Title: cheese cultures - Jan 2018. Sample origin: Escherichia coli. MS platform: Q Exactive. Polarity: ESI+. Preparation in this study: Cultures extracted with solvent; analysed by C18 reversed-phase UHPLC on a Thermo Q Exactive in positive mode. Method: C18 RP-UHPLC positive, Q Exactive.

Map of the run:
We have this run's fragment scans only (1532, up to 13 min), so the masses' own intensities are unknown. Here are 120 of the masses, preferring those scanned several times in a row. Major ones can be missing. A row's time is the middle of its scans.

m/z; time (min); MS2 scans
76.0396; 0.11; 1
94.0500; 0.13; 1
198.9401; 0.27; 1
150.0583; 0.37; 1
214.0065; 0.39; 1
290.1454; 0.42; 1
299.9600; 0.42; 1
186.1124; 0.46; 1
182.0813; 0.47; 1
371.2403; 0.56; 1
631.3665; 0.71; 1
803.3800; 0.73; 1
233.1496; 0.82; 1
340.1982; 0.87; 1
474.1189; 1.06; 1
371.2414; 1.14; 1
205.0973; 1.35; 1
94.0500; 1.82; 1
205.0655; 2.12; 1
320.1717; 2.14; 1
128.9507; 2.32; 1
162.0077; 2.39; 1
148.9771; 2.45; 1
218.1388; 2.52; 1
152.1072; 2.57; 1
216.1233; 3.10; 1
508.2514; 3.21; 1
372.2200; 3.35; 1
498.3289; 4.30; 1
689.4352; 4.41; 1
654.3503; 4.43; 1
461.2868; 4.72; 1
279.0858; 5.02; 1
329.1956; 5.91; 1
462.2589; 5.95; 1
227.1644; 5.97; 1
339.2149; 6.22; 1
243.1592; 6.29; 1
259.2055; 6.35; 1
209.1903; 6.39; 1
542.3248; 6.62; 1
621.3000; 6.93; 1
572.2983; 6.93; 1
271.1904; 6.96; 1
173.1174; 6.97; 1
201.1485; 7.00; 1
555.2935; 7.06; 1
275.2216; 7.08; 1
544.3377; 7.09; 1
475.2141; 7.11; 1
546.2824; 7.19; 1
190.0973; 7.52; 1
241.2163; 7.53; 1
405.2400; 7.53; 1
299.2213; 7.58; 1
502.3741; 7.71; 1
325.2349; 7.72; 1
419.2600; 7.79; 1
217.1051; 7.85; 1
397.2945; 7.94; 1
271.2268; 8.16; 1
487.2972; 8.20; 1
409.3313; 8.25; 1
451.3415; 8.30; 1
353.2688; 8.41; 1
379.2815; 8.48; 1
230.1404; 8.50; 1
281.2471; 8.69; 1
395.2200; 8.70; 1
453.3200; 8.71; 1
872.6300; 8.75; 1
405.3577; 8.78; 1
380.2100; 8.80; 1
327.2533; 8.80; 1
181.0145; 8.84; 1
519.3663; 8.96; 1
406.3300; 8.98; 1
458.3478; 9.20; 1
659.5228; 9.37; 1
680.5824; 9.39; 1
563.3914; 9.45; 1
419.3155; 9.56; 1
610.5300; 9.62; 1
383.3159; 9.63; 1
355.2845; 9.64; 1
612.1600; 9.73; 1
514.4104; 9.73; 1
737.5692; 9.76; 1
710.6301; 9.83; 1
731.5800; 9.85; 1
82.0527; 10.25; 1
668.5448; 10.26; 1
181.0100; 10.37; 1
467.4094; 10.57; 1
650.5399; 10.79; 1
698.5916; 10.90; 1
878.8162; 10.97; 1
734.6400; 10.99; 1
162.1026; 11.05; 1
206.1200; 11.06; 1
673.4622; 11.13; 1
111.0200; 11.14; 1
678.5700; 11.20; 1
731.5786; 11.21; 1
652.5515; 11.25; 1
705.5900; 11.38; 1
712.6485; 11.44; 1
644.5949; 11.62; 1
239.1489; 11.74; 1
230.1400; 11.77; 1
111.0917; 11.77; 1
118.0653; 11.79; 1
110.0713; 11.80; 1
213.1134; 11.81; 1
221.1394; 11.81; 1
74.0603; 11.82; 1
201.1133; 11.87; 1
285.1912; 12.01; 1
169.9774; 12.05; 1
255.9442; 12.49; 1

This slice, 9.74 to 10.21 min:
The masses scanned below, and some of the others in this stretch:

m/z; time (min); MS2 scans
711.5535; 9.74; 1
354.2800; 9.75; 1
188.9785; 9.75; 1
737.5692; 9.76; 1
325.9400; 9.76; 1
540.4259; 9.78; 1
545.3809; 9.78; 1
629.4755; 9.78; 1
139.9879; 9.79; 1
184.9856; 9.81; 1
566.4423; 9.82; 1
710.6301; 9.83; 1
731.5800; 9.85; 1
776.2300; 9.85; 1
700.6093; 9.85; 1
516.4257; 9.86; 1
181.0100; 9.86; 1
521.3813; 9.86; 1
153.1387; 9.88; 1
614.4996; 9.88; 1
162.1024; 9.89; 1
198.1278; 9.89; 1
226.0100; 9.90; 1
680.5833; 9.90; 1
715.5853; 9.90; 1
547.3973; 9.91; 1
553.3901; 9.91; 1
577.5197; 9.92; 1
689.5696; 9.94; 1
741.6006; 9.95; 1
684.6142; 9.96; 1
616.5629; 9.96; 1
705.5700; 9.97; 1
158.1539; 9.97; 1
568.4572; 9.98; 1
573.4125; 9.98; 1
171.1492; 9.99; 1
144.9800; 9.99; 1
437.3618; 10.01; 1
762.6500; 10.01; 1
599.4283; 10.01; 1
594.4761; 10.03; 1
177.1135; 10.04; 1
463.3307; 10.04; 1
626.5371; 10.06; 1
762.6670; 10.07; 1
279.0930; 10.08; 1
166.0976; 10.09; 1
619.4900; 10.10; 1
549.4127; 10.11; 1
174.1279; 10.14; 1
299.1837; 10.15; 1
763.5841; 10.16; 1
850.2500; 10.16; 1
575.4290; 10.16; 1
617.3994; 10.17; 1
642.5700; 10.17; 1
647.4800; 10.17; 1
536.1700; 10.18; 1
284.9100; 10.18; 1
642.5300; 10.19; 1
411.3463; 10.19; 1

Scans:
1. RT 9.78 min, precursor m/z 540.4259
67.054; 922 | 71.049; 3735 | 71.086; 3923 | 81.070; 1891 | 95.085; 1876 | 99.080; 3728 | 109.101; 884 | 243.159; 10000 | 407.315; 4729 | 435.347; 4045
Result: Ion formula C31H58NO6+; adduct and structure open. Estimated probability 1.00. Class: Glycerolipids.
Peaks: 435.347 C27H47O4+; 407.315 C25H43O4+; 243.159 C13H23O4+; 109.101 C8H13+; 99.080 C6H11O+; 95.085 C7H11+; 81.070 C6H9+; 71.086 C5H11+; 71.049 C4H7O+; 67.054 C5H7+

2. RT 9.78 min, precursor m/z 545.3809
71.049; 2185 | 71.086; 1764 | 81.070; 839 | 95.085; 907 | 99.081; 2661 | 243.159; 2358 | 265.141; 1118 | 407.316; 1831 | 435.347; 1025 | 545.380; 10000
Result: Tentative composition C31H54NaO6+.
Peaks: 545.380 C31H54NaO6+ precursor; 435.347 C27H47O4+; 407.316 C25H43O4+; 265.141 C13H22NaO4+; 243.159 C13H23O4+; 99.081 C6H11O+; 95.085 C7H11+; 81.070 C6H9+; 71.086 C5H11+; 71.049 C4H7O+

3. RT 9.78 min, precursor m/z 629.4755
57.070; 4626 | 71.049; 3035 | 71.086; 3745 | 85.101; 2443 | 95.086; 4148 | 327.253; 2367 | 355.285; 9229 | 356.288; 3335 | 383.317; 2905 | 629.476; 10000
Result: Tentative composition C37H66NaO6+. The call may need more than this one scan. Estimated probability 0.50.
Peaks: 629.476 C37H66NaO6+ precursor; 383.317 C23H43O4+; 355.285 C21H39O4+; 327.253 C19H35O4+; 95.086 C7H11+; 85.101 C6H13+; 71.086 C5H11+; 71.049 C4H7O+; 57.070 C4H9+

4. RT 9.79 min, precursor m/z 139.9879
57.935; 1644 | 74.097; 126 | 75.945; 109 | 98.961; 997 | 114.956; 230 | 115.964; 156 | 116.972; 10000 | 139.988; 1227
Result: Likely inorganic or metal-containing ion. Estimated probability 0.80.

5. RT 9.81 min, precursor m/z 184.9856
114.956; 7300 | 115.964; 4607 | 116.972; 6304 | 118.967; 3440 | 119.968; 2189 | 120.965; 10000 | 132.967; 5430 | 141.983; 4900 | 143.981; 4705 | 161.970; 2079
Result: Likely inorganic or metal-containing ion. Estimated probability 0.80.

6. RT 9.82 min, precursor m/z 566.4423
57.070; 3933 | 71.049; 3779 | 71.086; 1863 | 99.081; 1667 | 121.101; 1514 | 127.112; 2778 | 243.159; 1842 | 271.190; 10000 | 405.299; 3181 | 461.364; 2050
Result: triacylglycerol; TG 30:3; C33H56O6; [M+NH4]+. Only the total of carbons and double bonds is known.
Peaks: 461.364 C29H49O4+; 405.299 C25H41O4+; 271.190 C15H27O4+; 243.159 C13H23O4+; 127.112 C8H15O+; 121.101 C9H13+; 99.081 C6H11O+; 71.086 C5H11+; 71.049 C4H7O+; 57.070 C4H9+

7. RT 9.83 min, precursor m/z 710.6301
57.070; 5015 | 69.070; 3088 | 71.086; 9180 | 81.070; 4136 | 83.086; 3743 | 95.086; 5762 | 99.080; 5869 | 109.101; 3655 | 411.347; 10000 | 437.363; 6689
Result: Lipid: TG 40:1 (C43H80O6, [M+NH4]+). Only the total of carbons and double bonds is known.
Peaks: 437.363 C27H49O4+; 411.347 C25H47O4+; 109.101 C8H13+; 99.080 C6H11O+; 95.086 C7H11+; 83.086 C6H11+; 81.070 C6H9+; 71.086 C5H11+; 69.070 C5H9+; 57.070 C4H9+

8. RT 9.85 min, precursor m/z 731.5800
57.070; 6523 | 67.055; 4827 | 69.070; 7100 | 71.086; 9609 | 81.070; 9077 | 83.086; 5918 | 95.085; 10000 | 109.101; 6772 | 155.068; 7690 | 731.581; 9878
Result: Tentative composition C43H80NaO7+.
Peaks: 731.581 C43H80NaO7+ precursor; 155.068 C6H12NaO3+; 109.101 C8H13+; 95.085 C7H11+; 83.086 C6H11+; 81.070 C6H9+; 71.086 C5H11+; 69.070 C5H9+; 67.055 C5H7+; 57.070 C4H9+

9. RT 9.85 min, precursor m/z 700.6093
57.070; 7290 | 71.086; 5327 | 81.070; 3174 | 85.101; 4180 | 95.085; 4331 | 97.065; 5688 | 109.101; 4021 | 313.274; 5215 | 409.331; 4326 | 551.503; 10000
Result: Ion formula C41H82NO7+; adduct and structure open. Estimated probability 0.98.
Peaks: 551.503 C35H67O4+; 313.274 C19H37O3+; 109.101 C8H13+; 97.065 C6H9O+; 95.085 C7H11+; 85.101 C6H13+; 81.070 C6H9+; 71.086 C5H11+; 57.070 C4H9+

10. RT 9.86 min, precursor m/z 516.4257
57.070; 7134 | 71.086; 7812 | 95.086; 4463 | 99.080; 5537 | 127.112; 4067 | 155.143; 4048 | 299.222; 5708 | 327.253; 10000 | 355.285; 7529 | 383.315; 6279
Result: Likely formula C29H54O6 ([M+NH4]+, ion C29H58NO6+). Estimated probability 0.94. Class: Glycerolipids.
Peaks: 383.315 C23H43O4+; 355.285 C21H39O4+; 327.253 C19H35O4+; 299.222 C17H31O4+; 155.143 C10H19O+; 127.112 C8H15O+; 99.080 C6H11O+; 95.086 C7H11+; 71.086 C5H11+; 57.070 C4H9+

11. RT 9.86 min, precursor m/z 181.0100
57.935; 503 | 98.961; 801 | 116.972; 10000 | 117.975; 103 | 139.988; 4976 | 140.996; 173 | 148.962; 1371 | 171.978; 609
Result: Likely inorganic or metal-containing ion. Estimated probability 0.80.

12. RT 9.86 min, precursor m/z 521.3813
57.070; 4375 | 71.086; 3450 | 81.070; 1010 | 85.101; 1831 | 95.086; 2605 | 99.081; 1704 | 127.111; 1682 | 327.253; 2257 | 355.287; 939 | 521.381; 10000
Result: Comes out with scan 10, and together they fit one molecule, C29H54O6, as [M+NH4]+ there and [M+Na]+ here. The ion is then C29H54NaO6+.
Peaks: 521.381 C29H54NaO6+ precursor; 327.253 C19H35O4+; 127.111 C8H15O+; 99.081 C6H11O+; 95.086 C7H11+; 85.101 C6H13+; 81.070 C6H9+; 71.086 C5H11+; 57.070 C4H9+

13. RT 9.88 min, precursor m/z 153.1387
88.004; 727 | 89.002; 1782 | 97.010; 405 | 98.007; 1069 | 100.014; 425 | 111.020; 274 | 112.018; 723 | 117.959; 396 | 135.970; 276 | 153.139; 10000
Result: Ion formula C9H17N2+; adduct and structure open. Another ion of the same compound would help confirm this.

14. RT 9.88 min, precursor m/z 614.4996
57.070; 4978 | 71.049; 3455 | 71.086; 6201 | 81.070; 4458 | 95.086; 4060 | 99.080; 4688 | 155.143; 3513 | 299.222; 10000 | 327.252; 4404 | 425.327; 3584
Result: Tentative composition C35H68NO7+. Estimated probability 0.84.
Peaks: 425.327 C25H45O5+; 327.252 C19H35O4+; 299.222 C17H31O4+; 155.143 C10H19O+; 99.080 C6H11O+; 95.086 C7H11+; 81.070 C6H9+; 71.086 C5H11+; 71.049 C4H7O+; 57.070 C4H9+

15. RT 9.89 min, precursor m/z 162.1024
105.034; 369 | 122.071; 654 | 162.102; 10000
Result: Likely formula C9H11N3 ([M+H]+, ion C9H12N3+). Estimated probability 0.78.
Peaks: 162.102 C9H12N3+ precursor; 122.071 C6H8N3+ (loss of C3H4)

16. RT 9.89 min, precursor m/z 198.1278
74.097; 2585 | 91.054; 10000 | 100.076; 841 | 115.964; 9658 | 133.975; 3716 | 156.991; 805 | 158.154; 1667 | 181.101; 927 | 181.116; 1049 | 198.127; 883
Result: Ion formula C14H16N+; adduct and structure open. Some main peaks are unassigned, so the spectrum may be mixed.

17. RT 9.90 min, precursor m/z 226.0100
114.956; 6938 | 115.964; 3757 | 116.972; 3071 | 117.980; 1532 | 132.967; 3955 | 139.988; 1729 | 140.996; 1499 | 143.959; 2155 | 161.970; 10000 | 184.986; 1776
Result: Likely inorganic or metal-containing ion. Estimated probability 0.80.

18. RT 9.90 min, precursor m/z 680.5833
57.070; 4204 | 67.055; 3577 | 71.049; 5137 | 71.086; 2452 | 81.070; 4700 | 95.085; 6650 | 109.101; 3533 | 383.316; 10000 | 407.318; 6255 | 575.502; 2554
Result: Likely formula C41H74O6 ([M+NH4]+, ion C41H78NO6+). Estimated probability 0.99. Class: Glycerolipids.
Peaks: 575.502 C37H67O4+; 383.316 C23H43O4+; 109.101 C8H13+; 95.085 C7H11+; 81.070 C6H9+; 71.086 C5H11+; 71.049 C4H7O+; 67.055 C5H7+; 57.070 C4H9+

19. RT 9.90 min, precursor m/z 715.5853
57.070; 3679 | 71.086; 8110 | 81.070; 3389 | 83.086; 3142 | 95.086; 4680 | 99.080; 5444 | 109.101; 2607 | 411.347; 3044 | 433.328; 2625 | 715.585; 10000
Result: Comes out with scan 7, and together they fit one molecule, C43H80O6, as [M+NH4]+ there and [M+Na]+ here. So this ion is probably C43H80NaO6+.
Peaks: 715.585 C43H80NaO6+ precursor; 433.328 C25H46NaO4+; 411.347 C25H47O4+; 109.101 C8H13+; 99.080 C6H11O+; 95.086 C7H11+; 83.086 C6H11+; 81.070 C6H9+; 71.086 C5H11+; 57.070 C4H9+

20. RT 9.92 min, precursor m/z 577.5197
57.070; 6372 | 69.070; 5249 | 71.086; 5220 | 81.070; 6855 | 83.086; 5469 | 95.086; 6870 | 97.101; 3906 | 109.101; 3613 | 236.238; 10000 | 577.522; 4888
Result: Tentative composition C37H69O4+. Estimated probability 0.83. Class: Glycerolipids.
Peaks: 577.522 C37H69O4+ precursor; 109.101 C8H13+; 97.101 C7H13+; 95.086 C7H11+; 83.086 C6H11+; 81.070 C6H9+; 71.086 C5H11+; 69.070 C5H9+; 57.070 C4H9+

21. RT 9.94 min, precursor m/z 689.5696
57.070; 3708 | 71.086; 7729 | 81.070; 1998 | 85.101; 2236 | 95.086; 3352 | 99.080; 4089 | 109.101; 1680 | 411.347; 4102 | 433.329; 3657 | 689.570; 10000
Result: Likely formula C41H78O6 ([M+Na]+, ion C41H78NaO6+). Estimated probability 0.97. Class: Glycerolipids.
Peaks: 689.570 C41H78NaO6+ precursor; 433.329 C25H46NaO4+; 411.347 C25H47O4+; 109.101 C8H13+; 99.080 C6H11O+; 95.086 C7H11+; 85.101 C6H13+; 81.070 C6H9+; 71.086 C5H11+; 57.070 C4H9+

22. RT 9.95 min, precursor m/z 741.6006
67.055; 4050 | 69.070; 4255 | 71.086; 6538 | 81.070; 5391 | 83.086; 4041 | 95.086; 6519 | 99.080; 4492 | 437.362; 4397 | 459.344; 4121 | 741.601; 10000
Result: Likely formula C45H82O6 ([M+Na]+, ion C45H82NaO6+). Estimated probability 0.94. Class: Glycerolipids.
Peaks: 741.601 C45H82NaO6+ precursor; 459.344 C27H48NaO4+; 437.362 C27H49O4+; 99.080 C6H11O+; 95.086 C7H11+; 83.086 C6H11+; 81.070 C6H9+; 71.086 C5H11+; 69.070 C5H9+; 67.055 C5H7+

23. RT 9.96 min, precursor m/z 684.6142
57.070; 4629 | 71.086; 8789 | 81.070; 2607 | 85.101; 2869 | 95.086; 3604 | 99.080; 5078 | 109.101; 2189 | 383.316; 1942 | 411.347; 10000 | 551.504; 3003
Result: Appears at about the same time as scan 21, and the two masses fit one molecule, C41H78O6, as [M+Na]+ there and [M+NH4]+ here. Level 3: TG 38:0 | C41H78O6 | [M+NH4]+. Only the total of carbons and double bonds is known.
Peaks: 551.504 C35H67O4+; 411.347 C25H47O4+; 383.316 C23H43O4+; 109.101 C8H13+; 99.080 C6H11O+; 95.086 C7H11+; 85.101 C6H13+; 81.070 C6H9+; 71.086 C5H11+; 57.070 C4H9+

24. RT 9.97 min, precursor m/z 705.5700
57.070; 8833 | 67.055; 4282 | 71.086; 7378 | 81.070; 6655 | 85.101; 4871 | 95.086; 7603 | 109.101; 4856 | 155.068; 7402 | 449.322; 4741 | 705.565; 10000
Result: Small ions: 109.101 C8H13+, 95.086 C7H11+, 85.101 C6H13+, 81.070 C6H9+, 71.086 C5H11+, 67.055 C5H7+, 57.070 C4H9+. No confident formula. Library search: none.

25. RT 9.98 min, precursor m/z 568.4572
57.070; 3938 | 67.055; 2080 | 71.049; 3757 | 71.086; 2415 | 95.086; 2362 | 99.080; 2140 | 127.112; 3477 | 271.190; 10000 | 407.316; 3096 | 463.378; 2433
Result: Level 3: TG 30:2 | C33H58O6 | [M+NH4]+.
Peaks: 463.378 C29H51O4+; 407.316 C25H43O4+; 271.190 C15H27O4+; 127.112 C8H15O+; 99.080 C6H11O+; 95.086 C7H11+; 71.086 C5H11+; 71.049 C4H7O+; 67.055 C5H7+; 57.070 C4H9+

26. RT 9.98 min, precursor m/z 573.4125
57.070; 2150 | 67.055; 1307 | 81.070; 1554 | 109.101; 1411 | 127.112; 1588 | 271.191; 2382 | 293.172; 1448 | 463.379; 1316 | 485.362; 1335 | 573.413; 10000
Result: Elutes with scan 25, and together they fit one molecule, C33H58O6, as [M+NH4]+ there and [M+Na]+ here. That would make the ion C33H58NaO6+.
Peaks: 573.413 C33H58NaO6+ precursor; 463.379 C29H51O4+; 293.172 C15H26NaO4+; 271.191 C15H27O4+; 127.112 C8H15O+; 109.101 C8H13+; 81.070 C6H9+; 67.055 C5H7+; 57.070 C4H9+

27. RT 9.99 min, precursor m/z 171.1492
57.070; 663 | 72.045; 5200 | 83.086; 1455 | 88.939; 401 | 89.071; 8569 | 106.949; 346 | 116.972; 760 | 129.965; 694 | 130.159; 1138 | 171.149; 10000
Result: Tentatively 3-Cyclohexyl-1,1-dimethylurea, CN(C)C(=O)NC1CCCCC1 (C9H18N2O, [M+H]+). Estimated probability 0.54.
Peaks: 171.149 C9H19N2O+ precursor; 89.071 C3H9N2O+ (loss of C6H10); 83.086 C6H11+ (loss of C3H8N2O); 72.045 C3H6NO+ (loss of C6H13N); 57.070 C4H9+
Ranked candidates for C9H18N2O [M+H]+: 3-Cyclohexyl-1,1-dimethylurea, CN(C)C(=O)NC1CCCCC1, p=0.54; not listed, p=0.46

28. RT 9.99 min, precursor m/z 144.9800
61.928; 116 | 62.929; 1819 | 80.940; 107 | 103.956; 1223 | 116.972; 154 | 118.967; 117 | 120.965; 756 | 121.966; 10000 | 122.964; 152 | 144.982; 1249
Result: Likely inorganic or metal-containing ion. Estimated probability 0.80.

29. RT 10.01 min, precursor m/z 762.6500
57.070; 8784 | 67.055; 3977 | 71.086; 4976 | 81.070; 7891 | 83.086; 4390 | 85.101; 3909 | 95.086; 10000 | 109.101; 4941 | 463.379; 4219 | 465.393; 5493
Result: Small ions: 109.101 C8H13+, 95.086 C7H11+, 85.101 C6H13+, 83.086 C6H11+, 81.070 C6H9+, 71.086 C5H11+, 67.055 C5H7+, 57.070 C4H9+. No confident formula. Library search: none.

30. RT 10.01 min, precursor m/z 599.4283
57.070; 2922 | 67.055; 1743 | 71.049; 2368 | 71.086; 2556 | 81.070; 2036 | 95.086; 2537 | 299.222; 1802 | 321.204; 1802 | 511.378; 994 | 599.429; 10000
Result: Tentative composition C35H60NaO6+.
Peaks: 599.429 C35H60NaO6+ precursor; 321.204 C17H30NaO4+; 299.222 C17H31O4+; 95.086 C7H11+; 81.070 C6H9+; 71.086 C5H11+; 71.049 C4H7O+; 67.055 C5H7+; 57.070 C4H9+

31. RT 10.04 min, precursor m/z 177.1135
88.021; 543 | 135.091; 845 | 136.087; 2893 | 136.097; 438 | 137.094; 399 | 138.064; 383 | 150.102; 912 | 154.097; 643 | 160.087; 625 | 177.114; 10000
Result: Tentative composition C9H13N4+. Estimated probability 0.88.
Peaks: 177.114 C9H13N4+ precursor; 160.087 C9H10N3+ (loss of NH3); 150.102 C8H12N3+ (loss of HCN); 137.094 C7H11N3+•; 136.087 C7H10N3+ (loss of C2H3N); 135.091 C8H11N2+ (loss of CH2N2)

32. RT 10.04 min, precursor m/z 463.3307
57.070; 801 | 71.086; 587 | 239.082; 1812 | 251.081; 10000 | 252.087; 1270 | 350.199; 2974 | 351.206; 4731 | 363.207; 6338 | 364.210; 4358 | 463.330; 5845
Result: [M+H]+ of C30H42N2O2; a weak lead is 1,4-bis(octylamino)anthracene-9,10-dione, CCCCCCCCNc1ccc(NCCCCCCCC)c2c1C(=O)c1ccccc1C2=O or something close to it. Estimated probability 0.52.
Peaks: 463.330 C30H43N2O2+ precursor; 363.207 C23H27N2O2+; 351.206 C22H27N2O2+; 350.199 C22H26N2O2+•; 251.081 C15H11N2O2+; 239.082 C14H11N2O2+; 71.086 C5H11+; 57.070 C4H9+
Ranked candidates for C30H42N2O2 [M+H]+: 1,4-bis(octylamino)anthracene-9,10-dione, CCCCCCCCNc1ccc(NCCCCCCCC)c2c1C(=O)c1ccccc1C2=O, p=0.26; 1,4-bis(2-ethylhexylamino)anthracene-9,10-dione, CCCCC(CC)CNc1ccc(NCC(CC)CCCC)c2c1C(=O)c1ccccc1C2=O, p=0.26; not listed, p=0.48

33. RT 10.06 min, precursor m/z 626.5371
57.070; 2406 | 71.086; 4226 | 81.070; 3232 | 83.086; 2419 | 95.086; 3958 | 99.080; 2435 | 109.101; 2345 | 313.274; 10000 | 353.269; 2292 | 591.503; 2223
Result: Likely formula C37H68O6 ([M+NH4]+, ion C37H72NO6+). Estimated probability 0.96.
Peaks: 353.269 C21H37O4+; 313.274 C19H37O3+; 109.101 C8H13+; 99.080 C6H11O+; 95.086 C7H11+; 83.086 C6H11+; 81.070 C6H9+; 71.086 C5H11+; 57.070 C4H9+

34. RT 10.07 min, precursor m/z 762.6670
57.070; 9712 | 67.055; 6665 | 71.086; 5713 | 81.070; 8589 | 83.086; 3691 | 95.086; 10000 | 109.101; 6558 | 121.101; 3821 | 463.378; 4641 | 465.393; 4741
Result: Small ions: 121.101 C9H13+, 109.101 C8H13+, 95.086 C7H11+, 83.086 C6H11+, 81.070 C6H9+, 71.086 C5H11+, 67.055 C5H7+, 57.070 C4H9+. No confident formula. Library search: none.

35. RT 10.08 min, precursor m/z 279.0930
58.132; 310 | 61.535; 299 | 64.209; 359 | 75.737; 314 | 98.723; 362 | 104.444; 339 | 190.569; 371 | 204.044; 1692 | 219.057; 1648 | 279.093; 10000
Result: Ion formula C18H16OP+; adduct and structure open. This scan alone may not settle the call.

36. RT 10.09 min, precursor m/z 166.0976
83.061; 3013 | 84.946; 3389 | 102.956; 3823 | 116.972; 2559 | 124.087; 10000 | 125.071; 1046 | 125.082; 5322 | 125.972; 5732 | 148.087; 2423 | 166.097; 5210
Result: Likely formula C8H11N3O ([M+H]+, ion C8H12N3O+).

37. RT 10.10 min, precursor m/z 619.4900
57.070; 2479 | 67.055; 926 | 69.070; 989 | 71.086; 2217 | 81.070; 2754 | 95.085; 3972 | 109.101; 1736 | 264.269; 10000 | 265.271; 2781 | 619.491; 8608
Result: A weak lead: HexCer 27:1;O2, C33H63NO8, [M+NH4]+. Estimated probability 0.58.
Peaks: 619.491 C33H67N2O8+ precursor; 264.269 C18H34N+; 109.101 C8H13+; 95.085 C7H11+; 81.070 C6H9+; 71.086 C5H11+; 69.070 C5H9+; 67.055 C5H7+; 57.070 C4H9+

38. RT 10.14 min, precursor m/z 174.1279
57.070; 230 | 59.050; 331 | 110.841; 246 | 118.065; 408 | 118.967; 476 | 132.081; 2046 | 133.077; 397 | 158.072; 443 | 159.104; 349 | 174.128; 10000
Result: Tentatively 2,2,4-Trimethyl-1,2-dihydroquinoline, CC1=CC(C)(C)Nc2ccccc21 (C12H15N, [M+H]+). Estimated probability 0.59.
Peaks: 174.128 C12H16N+ precursor; 159.104 C11H13N+•; 132.081 C9H10N+ (loss of C3H6); 118.065 C8H8N+ (loss of C4H8); 57.070 C4H9+
Ranked candidates for C12H15N [M+H]+: 2,2,4-Trimethyl-1,2-dihydroquinoline, CC1=CC(C)(C)Nc2ccccc21, p=0.59; not listed, p=0.41

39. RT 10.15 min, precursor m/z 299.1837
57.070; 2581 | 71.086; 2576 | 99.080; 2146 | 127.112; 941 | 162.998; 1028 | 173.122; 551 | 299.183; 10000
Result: Small ions: 127.112 C8H15O+, 99.080 C6H11O+, 71.086 C5H11+, 57.070 C4H9+. No confident formula. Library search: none.

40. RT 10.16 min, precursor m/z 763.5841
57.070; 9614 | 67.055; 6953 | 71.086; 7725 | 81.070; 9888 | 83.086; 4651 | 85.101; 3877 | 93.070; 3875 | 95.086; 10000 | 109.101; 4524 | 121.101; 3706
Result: Small ions: 121.101 C9H13+, 109.101 C8H13+, 95.086 C7H11+, 93.070 C7H9+, 85.101 C6H13+, 83.086 C6H11+, 81.070 C6H9+, 71.086 C5H11+, 67.055 C5H7+, 57.070 C4H9+. No confident formula. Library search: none.

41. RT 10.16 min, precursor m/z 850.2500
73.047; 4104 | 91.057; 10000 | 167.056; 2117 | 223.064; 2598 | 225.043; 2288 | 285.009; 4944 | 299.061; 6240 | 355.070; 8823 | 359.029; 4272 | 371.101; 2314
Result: Likely siloxane background ion. Estimated probability 0.95.

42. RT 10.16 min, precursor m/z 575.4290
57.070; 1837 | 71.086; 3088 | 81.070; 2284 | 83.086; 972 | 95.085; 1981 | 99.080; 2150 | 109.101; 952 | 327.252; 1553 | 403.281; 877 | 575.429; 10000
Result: Tentative composition C33H60NaO6+.
Peaks: 575.429 C33H60NaO6+ precursor; 403.281 C23H40NaO4+; 327.252 C19H35O4+; 109.101 C8H13+; 99.080 C6H11O+; 95.085 C7H11+; 83.086 C6H11+; 81.070 C6H9+; 71.086 C5H11+; 57.070 C4H9+

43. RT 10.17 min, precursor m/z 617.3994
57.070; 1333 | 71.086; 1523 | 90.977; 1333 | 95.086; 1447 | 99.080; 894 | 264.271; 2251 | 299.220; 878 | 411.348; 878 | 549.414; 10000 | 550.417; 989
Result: Small ions: 99.080 C6H11O+, 95.086 C7H11+, 71.086 C5H11+, 57.070 C4H9+. No confident formula. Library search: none.

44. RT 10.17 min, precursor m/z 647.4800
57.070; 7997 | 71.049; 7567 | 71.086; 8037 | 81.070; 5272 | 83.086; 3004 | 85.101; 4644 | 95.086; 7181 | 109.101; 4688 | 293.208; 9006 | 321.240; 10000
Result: Small ions: 109.101 C8H13+, 95.086 C7H11+, 85.101 C6H13+, 83.086 C6H11+, 81.070 C6H9+, 71.086 C5H11+, 71.049 C4H7O+, 57.070 C4H9+. No confident formula. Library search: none.

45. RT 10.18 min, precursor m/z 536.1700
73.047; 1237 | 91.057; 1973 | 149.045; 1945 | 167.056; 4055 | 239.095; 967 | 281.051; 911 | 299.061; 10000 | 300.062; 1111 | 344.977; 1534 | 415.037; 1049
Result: Likely siloxane background ion. Estimated probability 0.95.

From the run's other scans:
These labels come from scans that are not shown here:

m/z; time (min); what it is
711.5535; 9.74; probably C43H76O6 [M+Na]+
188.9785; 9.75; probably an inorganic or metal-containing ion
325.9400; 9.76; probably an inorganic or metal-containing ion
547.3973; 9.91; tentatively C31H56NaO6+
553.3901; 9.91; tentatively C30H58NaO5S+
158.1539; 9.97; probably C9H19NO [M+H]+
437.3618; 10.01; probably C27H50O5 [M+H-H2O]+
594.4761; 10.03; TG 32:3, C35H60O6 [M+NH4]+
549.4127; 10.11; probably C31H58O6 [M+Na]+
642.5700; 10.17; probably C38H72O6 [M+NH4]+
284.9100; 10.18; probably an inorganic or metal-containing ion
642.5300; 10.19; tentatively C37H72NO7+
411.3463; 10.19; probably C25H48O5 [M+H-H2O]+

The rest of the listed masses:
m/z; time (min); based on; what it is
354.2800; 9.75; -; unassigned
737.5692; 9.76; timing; probably [M+2Na-H]+ of the molecule that gives 710.6301 (TG 40:1)
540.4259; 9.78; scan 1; C31H58NO6+
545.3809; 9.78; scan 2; tentatively C31H54NaO6+
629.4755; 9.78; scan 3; tentatively C37H66NaO6+
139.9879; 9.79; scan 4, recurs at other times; probably an inorganic or metal-containing ion (perhaps background, or a peak's tail)
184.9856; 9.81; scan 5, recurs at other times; probably an inorganic or metal-containing ion (perhaps background, or a peak's tail)
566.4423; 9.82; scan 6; TG 30:3, C33H56O6 [M+NH4]+
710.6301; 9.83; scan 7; TG 40:1, C43H80O6 [M+NH4]+
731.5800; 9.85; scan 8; tentatively C43H80NaO7+
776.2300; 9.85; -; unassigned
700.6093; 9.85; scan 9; C41H82NO7+
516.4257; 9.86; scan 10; probably C29H54O6 [M+NH4]+
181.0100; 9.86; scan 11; probably an inorganic or metal-containing ion
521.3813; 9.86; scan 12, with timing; probably [M+Na]+ of the molecule that gives 516.4257 (C29H54O6)
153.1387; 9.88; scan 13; probably C9H17N2+
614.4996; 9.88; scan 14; tentatively C35H68NO7+
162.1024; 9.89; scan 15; probably C9H11N3 [M+H]+
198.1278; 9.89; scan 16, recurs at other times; probably C14H16N+ (the spectrum may be mixed) (perhaps background, or a peak's tail)
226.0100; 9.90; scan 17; probably an inorganic or metal-containing ion
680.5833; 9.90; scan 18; probably C41H74O6 [M+NH4]+
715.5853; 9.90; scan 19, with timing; probably [M+Na]+ of the molecule that gives 710.6301 (TG 40:1)
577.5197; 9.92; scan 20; tentatively C37H69O4+
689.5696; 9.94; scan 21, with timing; probably [M+Na]+ of the molecule that gives 684.6142 (TG 38:0)
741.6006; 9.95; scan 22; probably C45H82O6 [M+Na]+
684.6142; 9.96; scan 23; TG 38:0, C41H78O6 [M+NH4]+
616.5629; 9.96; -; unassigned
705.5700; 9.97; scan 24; unassigned
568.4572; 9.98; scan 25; TG 30:2, C33H58O6 [M+NH4]+
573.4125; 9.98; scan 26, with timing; probably [M+Na]+ of the molecule that gives 568.4572 (TG 30:2)
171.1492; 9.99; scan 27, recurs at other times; tentatively 3-Cyclohexyl-1,1-dimethylurea, C9H18N2O [M+H]+ (perhaps background, or a peak's tail)
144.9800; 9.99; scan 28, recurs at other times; probably an inorganic or metal-containing ion (perhaps background, or a peak's tail)
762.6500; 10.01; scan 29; unassigned
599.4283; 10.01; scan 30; tentatively C35H60NaO6+
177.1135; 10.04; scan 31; tentatively C9H13N4+
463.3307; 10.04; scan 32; tentatively 1,4-bis(octylamino)anthracene-9,10-dione or an isomer, C30H42N2O2 [M+H]+, usually a lab contaminant
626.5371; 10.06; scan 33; probably C37H68O6 [M+NH4]+
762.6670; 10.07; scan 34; unassigned
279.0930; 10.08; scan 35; probably C18H16OP+
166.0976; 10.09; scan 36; probably C8H11N3O [M+H]+
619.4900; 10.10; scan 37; tentatively HexCer 27:1;O2, C33H63NO8 [M+NH4]+
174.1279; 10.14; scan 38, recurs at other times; tentatively 2,2,4-Trimethyl-1,2-dihydroquinoline, C12H15N [M+H]+, usually a lab contaminant (perhaps background, or a peak's tail)
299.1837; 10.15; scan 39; unassigned
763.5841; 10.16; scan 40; unassigned
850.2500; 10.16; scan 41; probably a siloxane background ion
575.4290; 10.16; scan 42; tentatively C33H60NaO6+
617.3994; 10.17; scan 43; unassigned
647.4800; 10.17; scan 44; unassigned
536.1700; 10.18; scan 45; probably a siloxane background ion

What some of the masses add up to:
- At 9.83 min, 3 masses probably come from one molecule, TG 40:1 (C43H80O6): 710.6301 [M+NH4]+, 715.5853 [M+Na]+ and 737.5692 [M+2Na-H]+.
- At 9.86 min, 2 masses probably come from one molecule, C29H54O6: 516.4257 [M+NH4]+ and 521.3813 [M+Na]+.
- At 9.96 min, 2 masses probably come from one molecule, TG 38:0 (C41H78O6): 684.6142 [M+NH4]+ and 689.5696 [M+Na]+.
- At 9.98 min, 2 masses probably come from one molecule, TG 30:2 (C33H58O6): 568.4572 [M+NH4]+ and 573.4125 [M+Na]+.